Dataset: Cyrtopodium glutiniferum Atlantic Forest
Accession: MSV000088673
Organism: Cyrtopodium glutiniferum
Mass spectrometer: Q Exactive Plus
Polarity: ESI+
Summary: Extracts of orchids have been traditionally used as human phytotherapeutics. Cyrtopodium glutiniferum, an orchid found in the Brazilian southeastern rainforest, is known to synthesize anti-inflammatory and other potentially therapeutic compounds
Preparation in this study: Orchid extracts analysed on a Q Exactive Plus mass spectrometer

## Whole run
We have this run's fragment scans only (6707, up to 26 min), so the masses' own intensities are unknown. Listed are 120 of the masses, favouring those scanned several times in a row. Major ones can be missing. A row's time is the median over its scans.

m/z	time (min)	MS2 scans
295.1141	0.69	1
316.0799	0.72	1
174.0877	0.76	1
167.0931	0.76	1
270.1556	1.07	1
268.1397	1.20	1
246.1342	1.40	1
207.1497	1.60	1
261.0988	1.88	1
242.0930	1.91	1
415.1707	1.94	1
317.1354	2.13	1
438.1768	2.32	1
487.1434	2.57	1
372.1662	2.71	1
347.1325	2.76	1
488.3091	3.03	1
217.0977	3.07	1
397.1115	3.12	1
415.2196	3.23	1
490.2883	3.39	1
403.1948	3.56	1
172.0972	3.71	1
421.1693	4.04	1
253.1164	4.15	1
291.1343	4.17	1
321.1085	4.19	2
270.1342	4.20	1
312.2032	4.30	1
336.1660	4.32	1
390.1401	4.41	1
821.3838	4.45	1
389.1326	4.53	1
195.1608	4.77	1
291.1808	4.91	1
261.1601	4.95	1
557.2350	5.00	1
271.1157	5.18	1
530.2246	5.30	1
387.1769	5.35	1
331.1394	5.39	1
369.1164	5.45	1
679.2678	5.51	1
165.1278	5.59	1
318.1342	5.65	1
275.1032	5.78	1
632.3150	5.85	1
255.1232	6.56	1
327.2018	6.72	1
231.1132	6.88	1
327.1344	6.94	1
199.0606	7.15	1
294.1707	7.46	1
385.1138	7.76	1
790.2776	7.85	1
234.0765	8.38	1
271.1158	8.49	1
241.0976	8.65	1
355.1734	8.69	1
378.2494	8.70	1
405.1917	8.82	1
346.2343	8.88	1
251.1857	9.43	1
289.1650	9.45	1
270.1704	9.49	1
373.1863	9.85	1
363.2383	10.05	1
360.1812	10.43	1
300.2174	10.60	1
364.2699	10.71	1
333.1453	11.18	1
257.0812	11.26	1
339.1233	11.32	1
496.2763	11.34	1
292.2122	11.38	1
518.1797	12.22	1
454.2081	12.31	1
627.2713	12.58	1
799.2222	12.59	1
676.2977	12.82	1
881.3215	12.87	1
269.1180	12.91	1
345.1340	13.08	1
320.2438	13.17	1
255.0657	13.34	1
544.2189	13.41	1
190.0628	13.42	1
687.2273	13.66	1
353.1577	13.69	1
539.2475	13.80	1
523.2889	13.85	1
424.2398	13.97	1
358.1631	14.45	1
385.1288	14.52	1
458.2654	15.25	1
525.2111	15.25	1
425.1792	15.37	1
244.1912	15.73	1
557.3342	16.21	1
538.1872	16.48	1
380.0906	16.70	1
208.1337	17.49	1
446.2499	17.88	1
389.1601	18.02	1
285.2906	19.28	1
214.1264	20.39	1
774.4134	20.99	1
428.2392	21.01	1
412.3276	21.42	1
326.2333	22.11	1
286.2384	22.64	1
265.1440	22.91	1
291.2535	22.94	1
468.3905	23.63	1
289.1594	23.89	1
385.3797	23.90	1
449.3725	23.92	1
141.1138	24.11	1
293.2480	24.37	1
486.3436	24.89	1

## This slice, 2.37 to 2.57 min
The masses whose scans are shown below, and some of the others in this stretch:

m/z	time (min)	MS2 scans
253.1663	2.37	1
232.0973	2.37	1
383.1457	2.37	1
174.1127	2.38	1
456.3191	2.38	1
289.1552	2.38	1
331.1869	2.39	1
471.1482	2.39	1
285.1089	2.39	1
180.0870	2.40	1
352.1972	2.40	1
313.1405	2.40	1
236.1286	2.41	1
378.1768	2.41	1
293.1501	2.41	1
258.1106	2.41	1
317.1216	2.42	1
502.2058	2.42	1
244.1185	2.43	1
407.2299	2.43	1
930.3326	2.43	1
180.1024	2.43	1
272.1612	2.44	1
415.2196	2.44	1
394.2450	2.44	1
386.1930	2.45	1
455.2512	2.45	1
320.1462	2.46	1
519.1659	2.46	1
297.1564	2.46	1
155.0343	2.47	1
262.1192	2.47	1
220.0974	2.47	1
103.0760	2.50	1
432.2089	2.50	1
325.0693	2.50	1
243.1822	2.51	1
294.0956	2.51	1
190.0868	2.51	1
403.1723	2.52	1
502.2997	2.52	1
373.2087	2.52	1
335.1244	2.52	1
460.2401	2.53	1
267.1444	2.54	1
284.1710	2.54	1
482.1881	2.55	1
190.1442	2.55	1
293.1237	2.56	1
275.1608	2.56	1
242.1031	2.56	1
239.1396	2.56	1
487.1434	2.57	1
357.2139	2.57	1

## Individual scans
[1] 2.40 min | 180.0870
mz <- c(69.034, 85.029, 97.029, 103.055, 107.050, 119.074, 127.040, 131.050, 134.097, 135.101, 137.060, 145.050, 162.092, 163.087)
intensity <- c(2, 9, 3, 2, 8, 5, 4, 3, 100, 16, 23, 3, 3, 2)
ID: Composition C6H14NO5+; not identified further. A better scan would help confirm this. Much of the strong signal is not assigned to this ion.

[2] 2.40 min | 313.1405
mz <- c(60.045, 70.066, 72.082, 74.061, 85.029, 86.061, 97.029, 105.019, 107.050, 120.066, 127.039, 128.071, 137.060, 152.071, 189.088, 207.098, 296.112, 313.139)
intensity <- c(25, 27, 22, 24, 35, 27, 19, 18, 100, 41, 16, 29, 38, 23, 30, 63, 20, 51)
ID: Likely formula C14H20N2O6 ([M+H]+, ion C14H21N2O6+).
Peaks:
60.045: C2H6NO+
70.066: C4H8N+
72.082: C4H10N+
74.061: C3H8NO+
85.029: C4H5O2+
86.061: C4H8NO+
97.029: C5H5O2+
105.019: C3H5O4+
107.050: C7H7O+
120.066: C4H10NO3+
127.039: C6H7O3+
128.071: C6H10NO2+
137.060: C8H9O2+
152.071: C8H10NO2+
189.088: C7H13N2O4+
207.098: C7H15N2O5+
313.139: C14H21N2O6+ (precursor)

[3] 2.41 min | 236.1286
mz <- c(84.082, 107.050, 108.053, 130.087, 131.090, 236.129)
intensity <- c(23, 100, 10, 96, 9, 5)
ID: Likely formula C13H17NO3 ([M+H]+, ion C13H18NO3+).
Peaks:
84.082: C5H10N+
107.050: C7H7O+
130.087: C6H12NO2+
236.129: C13H18NO3+ (precursor)

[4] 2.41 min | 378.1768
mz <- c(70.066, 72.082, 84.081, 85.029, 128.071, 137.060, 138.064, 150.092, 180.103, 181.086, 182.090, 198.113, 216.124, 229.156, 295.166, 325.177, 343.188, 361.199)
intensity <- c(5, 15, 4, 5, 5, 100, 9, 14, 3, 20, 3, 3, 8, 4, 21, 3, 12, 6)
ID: Ion formula probably C16H28NO9+.
Candidates for C16H24O9 [M+NH4]+, with the chance of each:
0.18 COc1cc(OC2OC(CO)C(O)C(O)C2O)ccc1CC(O)CO
0.03 COc1cc(CC(O)CO)ccc1OC1OC(CO)C(O)C(O)C1O
0.79 none of these
Peaks:
85.029: C4H5O2+
137.060: C8H9O2+
150.092: C9H12NO+
181.086: C10H13O3+
216.124: C10H18NO4+

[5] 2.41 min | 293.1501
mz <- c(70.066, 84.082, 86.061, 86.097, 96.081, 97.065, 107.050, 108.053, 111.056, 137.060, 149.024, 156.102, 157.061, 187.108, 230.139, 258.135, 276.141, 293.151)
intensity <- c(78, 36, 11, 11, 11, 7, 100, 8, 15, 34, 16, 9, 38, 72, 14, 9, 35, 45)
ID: Ion formula probably C15H21N2O4+. The call may need more than this one scan.
Peaks:
70.066: C4H8N+
84.082: C5H10N+
86.061: C4H8NO+
86.097: C5H12N+
96.081: C6H10N+
97.065: C6H9O+
107.050: C7H7O+
111.056: C5H7N2O+
137.060: C8H9O2+
149.024: C8H5O3+
156.102: C8H14NO2+
157.061: C6H9N2O3+
187.108: C8H15N2O3+
293.151: C15H21N2O4+ (precursor)

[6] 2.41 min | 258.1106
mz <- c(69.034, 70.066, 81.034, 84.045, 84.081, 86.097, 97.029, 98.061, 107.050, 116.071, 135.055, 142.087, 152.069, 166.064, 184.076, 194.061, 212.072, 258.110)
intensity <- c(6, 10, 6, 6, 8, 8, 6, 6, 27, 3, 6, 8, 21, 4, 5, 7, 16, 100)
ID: Comes out with scan 3, and together they fit one molecule, C13H17NO3, as [M+H]+ there and [M+Na]+ here. [M+Na]+ of C13H17NO3; a weak lead is O=C(O)C1(NCc2ccccc2O)CCCC1 or something close to it.
Peaks:
69.034: C4H5O+
70.066: C4H8N+
81.034: C5H5O+
84.045: C4H6NO+
84.081: C5H10N+
86.097: C5H12N+
97.029: C5H5O2+
98.061: C5H8NO+
107.050: C7H7O+
116.071: C5H10NO2+
142.087: C7H12NO2+
152.069: C6H11NNaO2+
166.064: C10H9NNa+ (C3H8O3 lost)
184.076: C12H10NO+
258.110: C13H17NNaO3+ (precursor)

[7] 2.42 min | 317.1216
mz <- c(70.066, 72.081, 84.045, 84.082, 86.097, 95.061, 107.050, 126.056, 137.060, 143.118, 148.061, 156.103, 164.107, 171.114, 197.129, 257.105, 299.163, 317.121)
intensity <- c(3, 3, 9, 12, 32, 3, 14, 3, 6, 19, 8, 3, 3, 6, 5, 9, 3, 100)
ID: By mass alone: 171.114 C8H15N2O2+, 156.103 C8H14NO2+, 143.118 C7H15N2O+, 126.056 C6H8NO2+, 107.050 C7H7O+, 95.061 C5H7N2+, 86.097 C5H12N+, 84.082 C5H10N+, 84.045 C4H6NO+, 72.081 C4H10N+, 70.066 C4H8N+. Possible markers: 86.097 (leucine or isoleucine immonium), 84.082 (lysine or pipecolate immonium), 84.045 (glutamate or glutamine fragment).

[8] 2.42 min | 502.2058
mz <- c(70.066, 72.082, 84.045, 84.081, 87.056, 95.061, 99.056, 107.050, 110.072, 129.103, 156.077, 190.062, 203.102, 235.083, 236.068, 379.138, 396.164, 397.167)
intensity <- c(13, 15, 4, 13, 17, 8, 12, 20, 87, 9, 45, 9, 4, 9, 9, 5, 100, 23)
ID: By mass alone: 156.077 C6H10N3O2+, 129.103 C6H13N2O+, 110.072 C5H8N3+, 107.050 C7H7O+, 99.056 C4H7N2O+, 87.056 C3H7N2O+, 84.081 C5H10N+, 72.082 C4H10N+, 70.066 C4H8N+. Possible markers: 110.072 (histidine immonium).

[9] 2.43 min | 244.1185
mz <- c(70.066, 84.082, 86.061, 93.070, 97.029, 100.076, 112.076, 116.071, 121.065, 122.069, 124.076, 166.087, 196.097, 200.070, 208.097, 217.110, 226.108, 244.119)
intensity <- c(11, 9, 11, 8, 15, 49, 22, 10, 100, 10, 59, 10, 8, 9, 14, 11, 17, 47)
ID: Composition C11H18NO5+; not identified further.
Peaks:
70.066: C4H8N+
84.082: C5H10N+
86.061: C4H8NO+
93.070: C7H9+
97.029: C5H5O2+
100.076: C5H10NO+
112.076: C6H10NO+
116.071: C5H10NO2+
121.065: C8H9O+
124.076: C7H10NO+
166.087: C9H12NO2+ (C2H6O3 lost)
196.097: C10H14NO3+ (CH4O2 lost)
208.097: C11H14NO3+ (2 H2O lost)
226.108: C11H16NO4+ (H2O lost)
244.119: C11H18NO5+ (precursor)

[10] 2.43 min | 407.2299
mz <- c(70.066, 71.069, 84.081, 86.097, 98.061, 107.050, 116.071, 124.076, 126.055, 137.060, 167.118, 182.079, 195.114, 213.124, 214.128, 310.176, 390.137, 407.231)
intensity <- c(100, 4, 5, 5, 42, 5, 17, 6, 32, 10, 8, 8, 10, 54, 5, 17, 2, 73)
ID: Likely formula C20H30N4O5 ([M+H]+, ion C20H31N4O5+).
Candidates for C20H30N4O5 [M+H]+, with the chance of each:
0.22 O=C(O)C1CCCN1C(=O)C1CCCN1C(=O)C1CCCN1C(=O)C1CCCN1 (in silico)
0.03 O=C(OC(=O)C1CCCN1C(=O)C1CCCN1)C1CCCN1C(=O)C1CCCN1
0.75 none of these
Peaks:
70.066: C4H8N+
84.081: C5H10N+
86.097: C5H12N+
98.061: C5H8NO+
107.050: C7H7O+
116.071: C5H10NO2+
124.076: C7H10NO+
126.055: C6H8NO2+
137.060: C8H9O2+
167.118: C9H15N2O+
195.114: C10H15N2O2+
213.124: C10H17N2O3+
407.231: C20H31N4O5+ (precursor)

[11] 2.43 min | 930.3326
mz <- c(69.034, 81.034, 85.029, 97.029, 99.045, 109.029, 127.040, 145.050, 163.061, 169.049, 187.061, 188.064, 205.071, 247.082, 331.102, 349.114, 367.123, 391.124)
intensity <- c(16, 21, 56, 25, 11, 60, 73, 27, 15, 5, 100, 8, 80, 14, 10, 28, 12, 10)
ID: Likely formula C34H56O28 ([M+NH4]+, ion C34H60NO28+).
Peaks:
69.034: C4H5O+
81.034: C5H5O+
85.029: C4H5O2+
97.029: C5H5O2+
99.045: C5H7O2+
109.029: C6H5O2+
127.040: C6H7O3+
145.050: C6H9O4+
163.061: C6H11O5+
187.061: C8H11O5+
205.071: C8H13O6+
349.114: C14H21O10+
367.123: C24H17NO3+•

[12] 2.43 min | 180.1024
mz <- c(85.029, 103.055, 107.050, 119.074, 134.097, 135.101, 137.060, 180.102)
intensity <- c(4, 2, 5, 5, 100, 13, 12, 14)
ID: [M+H]+ of C10H13NO2; best candidate, uncertain: N-Methylphenylalanine, CNC(Cc1ccccc1)C(=O)O.
Candidates for C10H13NO2 [M+H]+, with the chance of each:
0.62 N-Methylphenylalanine, CNC(Cc1ccccc1)C(=O)O
0.38 none of these
Peaks:
107.050: C7H7O+ (C3H7NO lost)
134.097: C9H12N+ (CH2O2 lost)
137.060: C8H9O2+ (C2H5N lost)
180.102: C10H14NO2+ (precursor)

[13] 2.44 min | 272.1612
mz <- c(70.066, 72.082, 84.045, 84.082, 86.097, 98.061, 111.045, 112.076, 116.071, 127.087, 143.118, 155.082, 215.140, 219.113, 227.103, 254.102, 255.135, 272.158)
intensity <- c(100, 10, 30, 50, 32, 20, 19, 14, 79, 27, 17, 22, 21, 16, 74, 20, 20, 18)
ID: Composition C12H22N3O4+; not identified further.
Peaks:
70.066: C4H8N+
72.082: C4H10N+
84.045: C4H6NO+
84.082: C5H10N+
86.097: C5H12N+
98.061: C5H8NO+
111.045: C6H7O2+
112.076: C6H10NO+
116.071: C5H10NO2+
127.087: C6H11N2O+
143.118: C7H15N2O+
155.082: C7H11N2O2+
215.140: C10H19N2O3+ (C2H3NO lost)
219.113: C12H15N2O2+ (2 H2O + NH3 lost)
255.135: C12H19N2O4+ (NH3 lost)

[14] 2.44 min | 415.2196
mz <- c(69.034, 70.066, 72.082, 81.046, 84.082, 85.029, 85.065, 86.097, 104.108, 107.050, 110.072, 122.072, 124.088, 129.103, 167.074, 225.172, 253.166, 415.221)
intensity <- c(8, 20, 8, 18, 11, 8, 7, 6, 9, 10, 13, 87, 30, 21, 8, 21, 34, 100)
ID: Ion formula probably C18H31N4O7+. The call may need more than this one scan.
Peaks:
69.034: C4H5O+
70.066: C4H8N+
72.082: C4H10N+
81.046: C4H5N2+
84.082: C5H10N+
85.029: C4H5O2+
85.065: C5H9O+
86.097: C5H12N+
104.108: C5H14NO+
107.050: C7H7O+
110.072: C5H8N3+
122.072: C6H8N3+
124.088: C6H10N3+
129.103: C6H13N2O+
225.172: C11H21N4O+
253.166: C11H25O6+
415.221: C18H31N4O7+ (precursor)

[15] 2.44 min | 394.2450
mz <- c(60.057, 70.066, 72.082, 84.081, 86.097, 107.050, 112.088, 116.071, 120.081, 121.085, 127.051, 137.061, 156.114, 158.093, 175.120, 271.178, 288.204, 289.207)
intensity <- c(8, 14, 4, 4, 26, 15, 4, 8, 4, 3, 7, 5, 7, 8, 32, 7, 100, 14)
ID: Ion formula probably C19H32N5O4+.
Peaks:
70.066: C4H8N+
86.097: C5H12N+
107.050: C7H7O+
116.071: C5H10NO2+
127.051: C5H7N2O2+
137.061: C8H9O2+
156.114: C7H14N3O+
158.093: C6H12N3O2+
175.120: C6H15N4O2+
271.178: C12H23N4O3+
288.204: C12H26N5O3+

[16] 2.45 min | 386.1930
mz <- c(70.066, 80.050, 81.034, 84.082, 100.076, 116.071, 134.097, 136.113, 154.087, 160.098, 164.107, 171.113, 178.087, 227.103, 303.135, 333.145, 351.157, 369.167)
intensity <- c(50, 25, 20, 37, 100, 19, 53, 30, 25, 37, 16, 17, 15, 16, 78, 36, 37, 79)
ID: Ion formula probably C17H28N3O7+.
Peaks:
70.066: C4H8N+
80.050: C5H6N+
81.034: C5H5O+
84.082: C5H10N+
100.076: C5H10NO+
116.071: C5H10NO2+
134.097: C9H12N+
136.113: C9H14N+
154.087: C8H12NO2+
160.098: C7H14NO3+
164.107: C10H14NO+
171.113: C8H15N2O2+
178.087: C10H12NO2+
303.135: C16H19N2O4+
351.157: C17H23N2O6+ (H2O + NH3 lost)
369.167: C17H25N2O7+ (NH3 lost)

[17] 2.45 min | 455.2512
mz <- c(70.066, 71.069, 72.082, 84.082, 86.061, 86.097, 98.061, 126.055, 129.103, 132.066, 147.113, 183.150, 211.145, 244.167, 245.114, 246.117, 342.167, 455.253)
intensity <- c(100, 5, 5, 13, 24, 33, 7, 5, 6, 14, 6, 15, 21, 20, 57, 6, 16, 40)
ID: Likely formula C21H34N4O7 ([M+H]+, ion C21H35N4O7+).
Peaks:
70.066: C4H8N+
72.082: C4H10N+
84.082: C5H10N+
86.061: C4H8NO+
86.097: C5H12N+
98.061: C5H8NO+
126.055: C6H8NO2+
129.103: C6H13N2O+
132.066: C5H10NO3+
147.113: C6H15N2O2+
183.150: C10H19N2O+
211.145: C11H19N2O2+
244.167: C11H22N3O3+
245.114: C10H17N2O5+
342.167: C15H24N3O6+
455.253: C21H35N4O7+ (precursor)

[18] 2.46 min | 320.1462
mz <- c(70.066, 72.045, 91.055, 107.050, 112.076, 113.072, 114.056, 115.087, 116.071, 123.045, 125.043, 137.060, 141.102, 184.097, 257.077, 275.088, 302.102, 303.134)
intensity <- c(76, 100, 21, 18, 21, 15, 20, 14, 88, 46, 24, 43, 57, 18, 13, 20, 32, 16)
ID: Precursor loses C2H7N to 275.088. By mass alone: 123.045 C7H7O2+, 116.071 C5H10NO2+, 115.087 C5H11N2O+, 114.056 C5H8NO2+, 113.072 C5H9N2O+, 112.076 C6H10NO+, 107.050 C7H7O+, 91.055 C7H7+, 72.045 C3H6NO+. Possible markers: 91.055 (benzyl or tropylium).

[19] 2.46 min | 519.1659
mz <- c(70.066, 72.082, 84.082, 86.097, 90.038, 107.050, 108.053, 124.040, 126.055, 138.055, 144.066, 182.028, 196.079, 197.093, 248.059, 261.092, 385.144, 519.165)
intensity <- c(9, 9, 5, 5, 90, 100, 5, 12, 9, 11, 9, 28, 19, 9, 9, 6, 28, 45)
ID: By mass alone: 138.055 C7H8NO2+, 126.055 C6H8NO2+, 124.040 C6H6NO2+, 107.050 C7H7O+, 84.082 C5H10N+, 72.082 C4H10N+.

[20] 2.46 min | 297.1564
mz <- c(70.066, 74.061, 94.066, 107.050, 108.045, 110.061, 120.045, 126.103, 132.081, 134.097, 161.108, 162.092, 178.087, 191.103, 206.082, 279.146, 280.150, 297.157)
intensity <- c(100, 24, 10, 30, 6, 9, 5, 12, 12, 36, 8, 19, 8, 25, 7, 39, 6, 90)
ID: Ion formula probably C13H21N4O4+.
Candidates for C13H20N4O4 [M+H]+, with the chance of each:
0.13 CNC(=N)NCCCC(C(=O)O)n1c(C=O)ccc1CO (in silico)
0.87 none of these
Peaks:
70.066: C4H8N+
74.061: C3H8NO+
94.066: C6H8N+
107.050: C7H7O+
108.045: C6H6NO+
110.061: C6H8NO+
120.045: C7H6NO+
126.103: C6H12N3+
132.081: C9H10N+
134.097: C9H12N+
161.108: C10H13N2+
162.092: C10H12NO+
178.087: C10H12NO2+
191.103: C7H15N2O4+
206.082: C11H12NO3+ (C2H9N3O lost)
279.146: C13H19N4O3+ (H2O lost)
297.157: C13H21N4O4+ (precursor)

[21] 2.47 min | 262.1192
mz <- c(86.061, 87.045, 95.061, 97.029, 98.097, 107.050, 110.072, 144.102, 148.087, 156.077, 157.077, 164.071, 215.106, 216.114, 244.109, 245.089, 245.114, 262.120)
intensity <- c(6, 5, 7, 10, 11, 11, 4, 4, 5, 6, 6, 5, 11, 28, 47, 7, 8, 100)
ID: Likely formula C13H15N3O3 ([M+H]+, ion C13H16N3O3+).
Candidates for C13H15N3O3 [M+H]+, with the chance of each:
0.10 O=C(O)C(Cc1cnc[nH]1)NCc1ccccc1O
0.03 O=C(O)C(Cc1cnc[nH]1)NCc1ccc(O)cc1
0.87 none of these
Peaks:
86.061: C4H8NO+
87.045: C4H7O2+
95.061: C5H7N2+
97.029: C5H5O2+
98.097: C6H12N+
107.050: C7H7O+
110.072: C5H8N3+
148.087: C8H10N3+
156.077: C6H10N3O2+
157.077: C10H9N2+
164.071: C9H10NO2+ (C4H6N2O lost)
215.106: C12H13N3O+•
216.114: C12H14N3O+ (CH2O2 lost)
244.109: C13H14N3O2+ (H2O lost)
262.120: C13H16N3O3+ (precursor)

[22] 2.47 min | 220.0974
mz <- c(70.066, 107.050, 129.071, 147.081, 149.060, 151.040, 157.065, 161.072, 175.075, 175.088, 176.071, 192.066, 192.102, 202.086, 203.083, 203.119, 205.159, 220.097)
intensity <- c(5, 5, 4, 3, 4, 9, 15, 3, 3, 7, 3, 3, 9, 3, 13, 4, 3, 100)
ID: Composition C12H14NO3+; not identified further.
Peaks:
70.066: C4H8N+
107.050: C7H7O+
129.071: C10H9+ (C2H5NO3 lost)
147.081: C10H11O+ (C2H3NO2 lost)
149.060: C9H9O2+ (C3H5NO lost)
151.040: C8H7O3+ (C4H7N lost)
157.065: C11H9O+ (CH5NO2 lost)
176.071: C10H10NO2+ (C2H4O lost)
192.066: C10H10NO3+ (C2H4 lost)
192.102: C11H14NO2+ (CO lost)
202.086: C12H12NO2+ (H2O lost)
220.097: C12H14NO3+ (precursor)

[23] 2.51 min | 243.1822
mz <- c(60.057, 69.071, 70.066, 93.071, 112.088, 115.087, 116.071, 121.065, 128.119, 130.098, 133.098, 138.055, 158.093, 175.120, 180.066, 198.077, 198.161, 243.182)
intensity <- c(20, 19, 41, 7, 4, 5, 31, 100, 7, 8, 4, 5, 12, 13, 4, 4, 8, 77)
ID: Likely formula C11H22N4O2 ([M+H]+, ion C11H23N4O2+).
Candidates for C11H22N4O2 [M+H]+, with the chance of each:
0.50 CC(C)=CCN=C(N)NCCCC(N)C(=O)O
0.03 CC(C)=CCN(CCCC(N)C(=O)O)C(=N)N (in silico)
0.47 none of these
Peaks:
69.071: C5H9+
70.066: C4H8N+
93.071: C7H9+
112.088: C5H10N3+
115.087: C5H11N2O+
116.071: C5H10NO2+
121.065: C8H9O+
128.119: C6H14N3+
130.098: C5H12N3O+
133.098: C5H13N2O2+
158.093: C6H12N3O2+ (C5H11N lost)
175.120: C6H15N4O2+ (C5H8 lost)
198.161: C10H20N3O+ (CH3NO lost)
243.182: C11H23N4O2+ (precursor)

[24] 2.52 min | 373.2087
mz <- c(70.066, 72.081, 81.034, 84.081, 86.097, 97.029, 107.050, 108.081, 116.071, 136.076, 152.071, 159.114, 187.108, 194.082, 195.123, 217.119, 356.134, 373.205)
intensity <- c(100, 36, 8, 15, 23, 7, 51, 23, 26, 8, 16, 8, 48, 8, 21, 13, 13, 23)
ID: By mass alone: 159.114 C7H15N2O2+, 136.076 C8H10NO+, 116.071 C5H10NO2+, 108.081 C7H10N+, 107.050 C7H7O+, 97.029 C5H5O2+, 86.097 C5H12N+, 84.081 C5H10N+, 81.034 C5H5O+, 72.081 C4H10N+. Possible markers: 86.097 (leucine or isoleucine immonium).

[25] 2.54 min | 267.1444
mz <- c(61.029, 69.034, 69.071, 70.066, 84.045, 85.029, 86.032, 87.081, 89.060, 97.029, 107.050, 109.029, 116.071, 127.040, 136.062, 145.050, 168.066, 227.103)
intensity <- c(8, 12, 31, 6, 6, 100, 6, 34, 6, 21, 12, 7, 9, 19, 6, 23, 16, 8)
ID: Likely formula C11H22O7 ([M+H]+, ion C11H23O7+).
Candidates for C11H22O7 [M+H]+, with the chance of each:
0.15 2-(hydroxymethyl)-6-(4-hydroxypentoxy)oxane-3,4,5-triol, CC(O)CCCOC1OC(CO)C(O)C(O)C1O
0.03 CC(CCO)COC1OC(CO)C(O)C(O)C1O (in silico)
0.82 none of these
Peaks:
61.029: C2H5O2+
69.034: C4H5O+
69.071: C5H9+
85.029: C4H5O2+
87.081: C5H11O+
89.060: C4H9O2+
97.029: C5H5O2+
107.050: C7H7O+
109.029: C6H5O2+
127.040: C6H7O3+
145.050: C6H9O4+

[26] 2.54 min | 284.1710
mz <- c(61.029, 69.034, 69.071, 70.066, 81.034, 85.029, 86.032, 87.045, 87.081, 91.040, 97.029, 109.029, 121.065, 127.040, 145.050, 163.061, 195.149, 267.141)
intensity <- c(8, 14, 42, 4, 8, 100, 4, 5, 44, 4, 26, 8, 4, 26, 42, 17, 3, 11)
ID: Appears at about the same time as scan 25, and the two masses fit one molecule, C11H22O7, as [M+H]+ there and [M+NH4]+ here. That would make the ion C11H26NO7+.
Peaks:
61.029: C2H5O2+
69.034: C4H5O+
69.071: C5H9+
81.034: C5H5O+
85.029: C4H5O2+
87.045: C4H7O2+
87.081: C5H11O+
97.029: C5H5O2+
109.029: C6H5O2+
121.065: C8H9O+
127.040: C6H7O3+
145.050: C6H9O4+

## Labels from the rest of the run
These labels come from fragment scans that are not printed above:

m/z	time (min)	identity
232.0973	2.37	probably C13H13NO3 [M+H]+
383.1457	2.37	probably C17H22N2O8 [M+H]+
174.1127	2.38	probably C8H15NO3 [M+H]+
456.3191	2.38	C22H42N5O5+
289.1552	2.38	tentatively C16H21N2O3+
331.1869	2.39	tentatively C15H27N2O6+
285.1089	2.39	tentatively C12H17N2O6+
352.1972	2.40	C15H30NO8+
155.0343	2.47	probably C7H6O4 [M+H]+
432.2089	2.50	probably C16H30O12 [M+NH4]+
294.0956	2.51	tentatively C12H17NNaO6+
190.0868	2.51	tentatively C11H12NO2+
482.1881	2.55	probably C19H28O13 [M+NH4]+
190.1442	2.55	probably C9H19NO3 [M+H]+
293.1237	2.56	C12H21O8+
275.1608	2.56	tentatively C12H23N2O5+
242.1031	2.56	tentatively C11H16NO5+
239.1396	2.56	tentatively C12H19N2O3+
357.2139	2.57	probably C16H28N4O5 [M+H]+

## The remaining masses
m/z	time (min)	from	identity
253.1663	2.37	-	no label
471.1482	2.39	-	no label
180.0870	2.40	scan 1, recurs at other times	probably C6H14NO5+ (the spectrum may be mixed) (perhaps background, or a peak's tail)
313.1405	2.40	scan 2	probably C14H20N2O6 [M+H]+
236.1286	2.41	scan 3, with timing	probably [M+H]+ of the molecule that gives 258.1106 (tentatively O=C(O)C1(NCc2ccccc2O)CCCC1 or an isomer)
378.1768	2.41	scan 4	tentatively C16H28NO9+
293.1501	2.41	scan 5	tentatively C15H21N2O4+
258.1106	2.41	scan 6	tentatively O=C(O)C1(NCc2ccccc2O)CCCC1 or an isomer, C13H17NO3 [M+Na]+
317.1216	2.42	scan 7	no label
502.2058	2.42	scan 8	no label
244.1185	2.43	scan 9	C11H18NO5+
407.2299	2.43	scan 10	probably C20H30N4O5 [M+H]+
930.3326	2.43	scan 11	probably C34H56O28 [M+NH4]+
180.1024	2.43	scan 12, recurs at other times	tentatively N-Methylphenylalanine, C10H13NO2 [M+H]+ (perhaps background, or a peak's tail)
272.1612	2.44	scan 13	C12H22N3O4+
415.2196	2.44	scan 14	tentatively C18H31N4O7+
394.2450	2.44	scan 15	tentatively C19H32N5O4+
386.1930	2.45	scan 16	tentatively C17H28N3O7+
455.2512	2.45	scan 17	probably C21H34N4O7 [M+H]+
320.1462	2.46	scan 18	no label
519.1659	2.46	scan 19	no label
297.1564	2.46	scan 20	tentatively C13H21N4O4+
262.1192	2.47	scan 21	probably C13H15N3O3 [M+H]+
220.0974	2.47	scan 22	C12H14NO3+
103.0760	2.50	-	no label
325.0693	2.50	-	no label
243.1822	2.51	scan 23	probably C11H22N4O2 [M+H]+
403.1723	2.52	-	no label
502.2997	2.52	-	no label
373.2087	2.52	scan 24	no label
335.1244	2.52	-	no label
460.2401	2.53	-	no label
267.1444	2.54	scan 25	probably C11H22O7 [M+H]+
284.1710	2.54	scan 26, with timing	probably [M+NH4]+ of the molecule that gives 267.1444 (C11H22O7)
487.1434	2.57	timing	probably [M+Na]+ of the molecule that gives 482.1881 (C19H28O13)

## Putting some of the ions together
- At 2.41 min, 2 masses probably come from one molecule, tentatively O=C(O)C1(NCc2ccccc2O)CCCC1 or an isomer (C13H17NO3): 258.1106 [M+Na]+ and 236.1286 [M+H]+.
- At 2.54 min, 2 masses probably come from one molecule, C11H22O7: 267.1444 [M+H]+ and 284.1710 [M+NH4]+.
- At 2.55 min, 2 masses probably come from one molecule, C19H28O13: 482.1881 [M+NH4]+ and 487.1434 [M+Na]+.